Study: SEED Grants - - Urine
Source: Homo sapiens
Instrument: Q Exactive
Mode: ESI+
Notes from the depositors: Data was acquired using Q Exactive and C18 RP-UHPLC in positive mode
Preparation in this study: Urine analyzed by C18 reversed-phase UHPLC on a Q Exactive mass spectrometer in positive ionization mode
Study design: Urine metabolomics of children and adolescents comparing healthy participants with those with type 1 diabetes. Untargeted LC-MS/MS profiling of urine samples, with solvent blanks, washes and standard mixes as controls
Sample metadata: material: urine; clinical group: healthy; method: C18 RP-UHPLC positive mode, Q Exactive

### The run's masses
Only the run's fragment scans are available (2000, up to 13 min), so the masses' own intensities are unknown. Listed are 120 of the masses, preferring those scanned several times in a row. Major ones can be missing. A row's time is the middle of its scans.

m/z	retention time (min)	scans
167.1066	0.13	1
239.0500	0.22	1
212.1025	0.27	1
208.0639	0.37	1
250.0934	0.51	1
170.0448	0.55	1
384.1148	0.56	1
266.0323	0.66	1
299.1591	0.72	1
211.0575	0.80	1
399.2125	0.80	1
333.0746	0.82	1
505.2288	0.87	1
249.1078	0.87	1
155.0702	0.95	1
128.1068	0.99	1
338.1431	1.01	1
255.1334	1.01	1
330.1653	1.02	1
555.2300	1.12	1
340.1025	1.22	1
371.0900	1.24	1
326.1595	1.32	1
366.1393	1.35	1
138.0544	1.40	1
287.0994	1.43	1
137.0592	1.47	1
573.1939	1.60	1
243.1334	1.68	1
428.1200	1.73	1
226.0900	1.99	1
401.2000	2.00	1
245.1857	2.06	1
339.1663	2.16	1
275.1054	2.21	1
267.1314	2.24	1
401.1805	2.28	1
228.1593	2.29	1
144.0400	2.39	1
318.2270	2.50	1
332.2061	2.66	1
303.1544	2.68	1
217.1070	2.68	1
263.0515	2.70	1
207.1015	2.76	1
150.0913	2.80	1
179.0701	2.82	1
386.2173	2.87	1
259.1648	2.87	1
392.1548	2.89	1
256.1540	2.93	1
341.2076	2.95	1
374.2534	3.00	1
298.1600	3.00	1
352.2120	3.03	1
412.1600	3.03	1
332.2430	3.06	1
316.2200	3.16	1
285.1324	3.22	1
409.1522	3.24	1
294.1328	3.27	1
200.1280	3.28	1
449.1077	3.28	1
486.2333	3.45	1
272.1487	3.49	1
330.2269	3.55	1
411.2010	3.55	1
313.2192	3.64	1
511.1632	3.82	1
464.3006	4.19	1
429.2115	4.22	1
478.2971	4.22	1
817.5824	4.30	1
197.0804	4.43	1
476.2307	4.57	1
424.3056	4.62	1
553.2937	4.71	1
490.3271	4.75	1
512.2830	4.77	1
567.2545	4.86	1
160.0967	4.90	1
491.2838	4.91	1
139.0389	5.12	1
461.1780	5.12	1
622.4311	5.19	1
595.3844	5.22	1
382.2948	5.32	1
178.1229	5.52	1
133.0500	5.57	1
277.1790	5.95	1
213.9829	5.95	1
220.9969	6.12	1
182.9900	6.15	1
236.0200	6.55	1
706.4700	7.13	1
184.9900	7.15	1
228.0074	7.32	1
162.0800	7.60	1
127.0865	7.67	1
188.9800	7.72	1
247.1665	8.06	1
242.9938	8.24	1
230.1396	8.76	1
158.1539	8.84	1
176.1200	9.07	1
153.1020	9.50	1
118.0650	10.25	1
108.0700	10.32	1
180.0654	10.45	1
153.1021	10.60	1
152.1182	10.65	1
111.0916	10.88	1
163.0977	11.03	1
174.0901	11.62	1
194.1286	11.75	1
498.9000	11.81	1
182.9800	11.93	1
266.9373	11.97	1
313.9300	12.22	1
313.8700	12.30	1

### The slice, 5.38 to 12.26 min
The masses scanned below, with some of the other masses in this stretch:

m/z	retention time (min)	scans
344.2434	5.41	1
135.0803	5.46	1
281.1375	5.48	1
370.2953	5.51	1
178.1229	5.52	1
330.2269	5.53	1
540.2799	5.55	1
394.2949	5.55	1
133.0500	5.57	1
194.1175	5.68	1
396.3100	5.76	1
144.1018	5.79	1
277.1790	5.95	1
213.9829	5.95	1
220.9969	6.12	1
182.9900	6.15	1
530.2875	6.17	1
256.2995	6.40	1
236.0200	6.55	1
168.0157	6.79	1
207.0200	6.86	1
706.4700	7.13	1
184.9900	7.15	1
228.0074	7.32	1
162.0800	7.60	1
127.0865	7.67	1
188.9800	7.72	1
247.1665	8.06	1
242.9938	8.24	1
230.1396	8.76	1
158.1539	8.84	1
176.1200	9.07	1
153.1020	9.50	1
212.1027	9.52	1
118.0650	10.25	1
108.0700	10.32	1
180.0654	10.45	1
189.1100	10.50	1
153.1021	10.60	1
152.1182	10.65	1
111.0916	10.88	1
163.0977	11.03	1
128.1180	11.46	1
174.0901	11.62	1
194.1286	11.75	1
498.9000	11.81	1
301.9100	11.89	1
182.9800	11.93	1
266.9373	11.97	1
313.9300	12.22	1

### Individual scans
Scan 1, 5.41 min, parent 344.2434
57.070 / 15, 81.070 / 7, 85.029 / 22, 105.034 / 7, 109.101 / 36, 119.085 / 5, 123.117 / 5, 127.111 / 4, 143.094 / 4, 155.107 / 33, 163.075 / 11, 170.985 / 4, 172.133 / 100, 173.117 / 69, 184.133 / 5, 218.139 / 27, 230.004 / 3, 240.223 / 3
Tentative composition C18H34NO5+.
Peaks:
  57.070: C4H9+
  81.070: C6H9+
  85.029: C4H5O2+
  105.034: C7H5O+
  109.101: C8H13+
  119.085: C9H11+
  123.117: C9H15+
  155.107: C9H15O2+
  163.075: C10H11O2+
  172.133: C9H18NO2+
  173.117: C9H17O3+
  184.133: C10H18NO2+
  218.139: C10H20NO4+

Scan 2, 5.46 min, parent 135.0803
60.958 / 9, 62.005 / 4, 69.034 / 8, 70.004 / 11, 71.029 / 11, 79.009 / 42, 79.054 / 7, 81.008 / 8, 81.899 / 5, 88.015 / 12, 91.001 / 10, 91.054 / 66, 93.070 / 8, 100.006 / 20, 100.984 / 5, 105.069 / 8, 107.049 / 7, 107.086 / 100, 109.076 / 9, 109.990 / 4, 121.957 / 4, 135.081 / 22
Composition C9H11O+; not identified further. May be an in-source fragment.
Peaks:
  69.034: C4H5O+ loss of C5H6
  79.054: C6H7+ loss of C3H4O
  91.054: C7H7+ loss of C2H4O
  93.070: C7H9+ loss of C2H2O
  105.069: C8H9+ loss of CH2O
  107.049: C7H7O+ loss of C2H4
  107.086: C8H11+ loss of CO
  135.081: C9H11O+ (precursor)

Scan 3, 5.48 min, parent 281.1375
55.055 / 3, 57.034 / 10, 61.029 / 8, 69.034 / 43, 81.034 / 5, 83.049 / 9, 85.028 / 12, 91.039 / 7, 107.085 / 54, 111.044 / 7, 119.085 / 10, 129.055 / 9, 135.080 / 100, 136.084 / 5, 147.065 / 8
Composition C15H21O5+; not identified further.
Peaks:
  57.034: C3H5O+
  61.029: C2H5O2+
  69.034: C4H5O+
  81.034: C5H5O+
  83.049: C5H7O+
  85.028: C4H5O2+
  91.039: C3H7O3+
  107.085: C8H11+
  111.044: C6H7O2+
  119.085: C9H11+
  129.055: C6H9O3+
  135.080: C9H11O+
  147.065: C6H11O4+
Ranked candidates for C15H22O6 [M+H-H2O]+:
  Cc1ccc(C2OC(CO)C(O)C(C(O)CO)O2)cc1C: 0.27
  Cc1ccc(C2OCC(O)C(C(O)C(O)CO)O2)cc1C: 0.09
  Cc1ccc(C2OCC(O)C(C(O)C(O)CO)O2)c(C)c1: 0.07
  none of these: 0.57

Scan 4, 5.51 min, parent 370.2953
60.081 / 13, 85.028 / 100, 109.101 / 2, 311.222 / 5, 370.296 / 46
[M+H]+ of CAR 14:1, C21H39NO4 (rule-based lipid annotation).
Peaks:
  60.081: C3H10N+
  85.028: C4H5O2+
  311.222: C18H31O4+ loss of C3H9N
  370.296: C21H40NO4+ (precursor)

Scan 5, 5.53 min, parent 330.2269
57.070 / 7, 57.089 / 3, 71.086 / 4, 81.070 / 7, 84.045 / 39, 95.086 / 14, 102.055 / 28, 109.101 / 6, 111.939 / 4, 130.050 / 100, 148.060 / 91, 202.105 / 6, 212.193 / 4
Neutral formula C17H31NO5 ([M+H]+); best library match glutamate dodecanoic acid, SMILES CCCCCCCCCCCC(=O)NC(CCC(=O)O)C(=O)O. Chain, branch and double-bond positions are not determined.
Peaks:
  57.070: C4H9+
  71.086: C5H11+
  81.070: C6H9+
  84.045: C4H6NO+
  95.086: C7H11+
  102.055: C4H8NO2+
  109.101: C8H13+
  130.050: C5H8NO3+
  148.060: C5H10NO4+

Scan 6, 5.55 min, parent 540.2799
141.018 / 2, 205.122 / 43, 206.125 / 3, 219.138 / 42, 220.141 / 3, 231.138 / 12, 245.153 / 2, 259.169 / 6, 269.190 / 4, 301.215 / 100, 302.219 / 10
Ion C27H42NO10+, likely [M+NH4]+ of C27H38O10; structure open. Class: Prenol lipids.
Peaks:
  205.122: C13H17O2+
  219.138: C14H19O2+
  231.138: C15H19O2+
  259.169: C17H23O2+
  269.190: C19H25O+
  301.215: C20H29O2+

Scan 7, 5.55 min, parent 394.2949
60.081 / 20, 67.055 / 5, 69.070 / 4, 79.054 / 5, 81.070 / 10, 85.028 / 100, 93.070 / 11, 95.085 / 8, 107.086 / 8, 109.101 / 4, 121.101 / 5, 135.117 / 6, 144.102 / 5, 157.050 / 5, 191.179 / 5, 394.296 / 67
Composition C23H40NO4+; not identified further. Class: Fatty Acyls.
Peaks:
  60.081: C3H10N+
  67.055: C5H7+
  79.054: C6H7+
  81.070: C6H9+
  85.028: C4H5O2+
  93.070: C7H9+
  95.085: C7H11+
  107.086: C8H11+
  109.101: C8H13+
  121.101: C9H13+
  135.117: C10H15+
  144.102: C7H14NO2+
  157.050: C7H9O4+
  191.179: C14H23+
  394.296: C23H40NO4+ (precursor)

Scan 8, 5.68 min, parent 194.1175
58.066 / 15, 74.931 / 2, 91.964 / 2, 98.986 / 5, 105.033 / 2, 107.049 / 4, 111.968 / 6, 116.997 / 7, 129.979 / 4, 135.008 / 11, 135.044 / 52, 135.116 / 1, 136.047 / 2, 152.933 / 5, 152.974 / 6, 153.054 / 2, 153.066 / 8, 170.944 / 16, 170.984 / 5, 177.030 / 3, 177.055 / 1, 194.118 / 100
Composition C11H16NO2+; not identified further.
Peaks:
  58.066: C3H8N+
  105.033: C7H5O+ loss of C4H11NO
  107.049: C7H7O+ loss of C4H9NO
  135.044: C8H7O2+ loss of C3H9N
  194.118: C11H16NO2+ (precursor)

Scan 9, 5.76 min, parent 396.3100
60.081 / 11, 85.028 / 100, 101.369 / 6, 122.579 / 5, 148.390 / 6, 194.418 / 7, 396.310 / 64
Composition C23H42NO4+; not identified further. Class: Fatty Acyls.
Peaks:
  60.081: C3H10N+
  85.028: C4H5O2+
  396.310: C23H42NO4+ (precursor)

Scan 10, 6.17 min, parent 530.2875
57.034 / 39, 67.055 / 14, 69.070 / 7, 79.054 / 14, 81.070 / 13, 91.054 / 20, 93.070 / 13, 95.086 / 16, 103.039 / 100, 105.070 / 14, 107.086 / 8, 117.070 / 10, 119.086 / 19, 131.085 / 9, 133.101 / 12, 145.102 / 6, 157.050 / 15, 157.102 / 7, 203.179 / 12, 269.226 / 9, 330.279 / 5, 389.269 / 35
Composition C26H45NO8P+; not identified further.
Peaks:
  57.034: C3H5O+
  67.055: C5H7+
  69.070: C5H9+
  79.054: C6H7+
  81.070: C6H9+
  91.054: C7H7+
  93.070: C7H9+
  95.086: C7H11+
  103.039: C4H7O3+
  105.070: C8H9+
  107.086: C8H11+
  117.070: C9H9+
  119.086: C9H11+
  131.085: C10H11+
  133.101: C10H13+
  145.102: C11H13+
  157.050: C7H9O4+
  157.102: C12H13+
  203.179: C15H23+
  269.226: C20H29+
  330.279: C22H36NO+
  389.269: C24H37O4+

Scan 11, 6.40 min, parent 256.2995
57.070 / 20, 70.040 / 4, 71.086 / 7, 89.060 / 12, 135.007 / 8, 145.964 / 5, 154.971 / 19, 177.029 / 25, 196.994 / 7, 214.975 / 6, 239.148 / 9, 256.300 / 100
Tentative composition C17H38N+.

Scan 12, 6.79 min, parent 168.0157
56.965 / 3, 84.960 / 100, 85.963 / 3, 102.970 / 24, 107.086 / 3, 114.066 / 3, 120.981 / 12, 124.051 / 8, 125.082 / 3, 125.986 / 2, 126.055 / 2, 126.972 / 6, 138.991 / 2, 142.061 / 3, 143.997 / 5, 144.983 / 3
Likely inorganic or metal-containing ion.

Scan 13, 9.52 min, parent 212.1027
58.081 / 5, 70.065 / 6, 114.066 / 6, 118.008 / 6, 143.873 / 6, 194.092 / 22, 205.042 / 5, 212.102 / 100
Ion C9H14N3O3+, likely [M+H]+ of C9H13N3O3; structure open.
Peaks:
  70.065: C4H8N+
  114.066: C4H8N3O+ loss of C5H6O2
  194.092: C9H12N3O2+ loss of H2O
  212.102: C9H14N3O3+ (precursor)

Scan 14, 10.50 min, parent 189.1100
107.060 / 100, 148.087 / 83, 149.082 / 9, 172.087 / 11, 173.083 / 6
By mass alone: 107.060 C6H7N2+.

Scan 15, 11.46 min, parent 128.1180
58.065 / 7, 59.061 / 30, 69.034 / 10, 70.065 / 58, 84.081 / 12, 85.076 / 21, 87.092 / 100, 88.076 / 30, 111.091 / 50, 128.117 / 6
Composition C6H14N3+; not identified further. This scan alone may not settle the call.
Peaks:
  58.065: C3H8N+ loss of C3H6N2
  59.061: C2H7N2+ loss of C4H7N
  70.065: C4H8N+ loss of C2H6N2
  84.081: C5H10N+ loss of CH4N2
  85.076: C4H9N2+ loss of C2H5N
  87.092: C4H11N2+ loss of C2H3N
  111.091: C6H11N2+ loss of NH3
  128.117: C6H14N3+ (precursor)

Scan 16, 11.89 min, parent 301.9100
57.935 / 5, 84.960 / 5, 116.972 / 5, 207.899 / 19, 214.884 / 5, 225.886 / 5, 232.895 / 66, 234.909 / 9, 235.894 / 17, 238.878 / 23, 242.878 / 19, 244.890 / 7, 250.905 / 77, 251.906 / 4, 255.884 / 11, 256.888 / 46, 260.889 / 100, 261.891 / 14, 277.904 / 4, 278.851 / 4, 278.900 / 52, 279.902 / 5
Likely inorganic or metal-containing ion.

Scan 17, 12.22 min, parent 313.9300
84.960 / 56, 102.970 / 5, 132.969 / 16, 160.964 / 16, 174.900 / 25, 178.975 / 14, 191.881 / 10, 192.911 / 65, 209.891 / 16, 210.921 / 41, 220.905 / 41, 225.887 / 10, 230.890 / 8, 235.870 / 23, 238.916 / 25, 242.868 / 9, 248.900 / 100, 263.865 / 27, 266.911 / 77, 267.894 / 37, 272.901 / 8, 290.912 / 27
Likely inorganic or metal-containing ion.

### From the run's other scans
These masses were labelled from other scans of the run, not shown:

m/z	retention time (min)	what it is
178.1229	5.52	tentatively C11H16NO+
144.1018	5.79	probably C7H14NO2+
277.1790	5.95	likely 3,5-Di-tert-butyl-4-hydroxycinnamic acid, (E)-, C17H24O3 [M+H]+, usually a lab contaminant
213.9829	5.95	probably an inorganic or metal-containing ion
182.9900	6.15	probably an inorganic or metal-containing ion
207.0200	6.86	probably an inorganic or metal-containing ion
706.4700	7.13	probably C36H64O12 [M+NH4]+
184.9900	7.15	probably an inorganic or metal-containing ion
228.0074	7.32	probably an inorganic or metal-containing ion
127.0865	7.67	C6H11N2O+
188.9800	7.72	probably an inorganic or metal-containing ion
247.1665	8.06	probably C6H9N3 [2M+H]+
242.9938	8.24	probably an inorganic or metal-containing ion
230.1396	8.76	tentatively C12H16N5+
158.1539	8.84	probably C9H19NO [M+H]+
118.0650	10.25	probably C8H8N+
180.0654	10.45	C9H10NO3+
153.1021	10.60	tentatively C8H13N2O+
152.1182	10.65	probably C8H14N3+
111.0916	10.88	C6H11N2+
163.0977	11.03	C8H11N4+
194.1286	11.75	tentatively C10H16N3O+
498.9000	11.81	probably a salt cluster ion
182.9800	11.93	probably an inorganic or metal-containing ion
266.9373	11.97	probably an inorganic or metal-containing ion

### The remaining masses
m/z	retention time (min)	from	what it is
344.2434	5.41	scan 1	tentatively C18H34NO5+
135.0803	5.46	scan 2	C9H11O+
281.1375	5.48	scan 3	C15H21O5+
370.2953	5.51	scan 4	CAR 14:1, C21H39NO4 [M+H]+
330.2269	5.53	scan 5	putatively glutamate dodecanoic acid or an isomer, C17H31NO5 [M+H]+
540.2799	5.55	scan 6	probably C27H38O10 [M+NH4]+
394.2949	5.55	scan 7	C23H40NO4+
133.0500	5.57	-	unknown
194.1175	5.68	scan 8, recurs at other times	C11H16NO2+ (perhaps background, or a peak's tail)
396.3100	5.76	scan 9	C23H42NO4+
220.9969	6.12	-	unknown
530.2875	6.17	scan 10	C26H45NO8P+
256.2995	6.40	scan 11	tentatively C17H38N+
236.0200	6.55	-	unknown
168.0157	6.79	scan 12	probably an inorganic or metal-containing ion
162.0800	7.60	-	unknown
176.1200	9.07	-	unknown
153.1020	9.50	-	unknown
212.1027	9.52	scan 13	probably C9H13N3O3 [M+H]+
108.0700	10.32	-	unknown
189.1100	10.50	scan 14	unknown
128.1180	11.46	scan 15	probably C6H14N3+
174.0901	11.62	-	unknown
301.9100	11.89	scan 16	probably an inorganic or metal-containing ion
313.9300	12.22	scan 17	probably an inorganic or metal-containing ion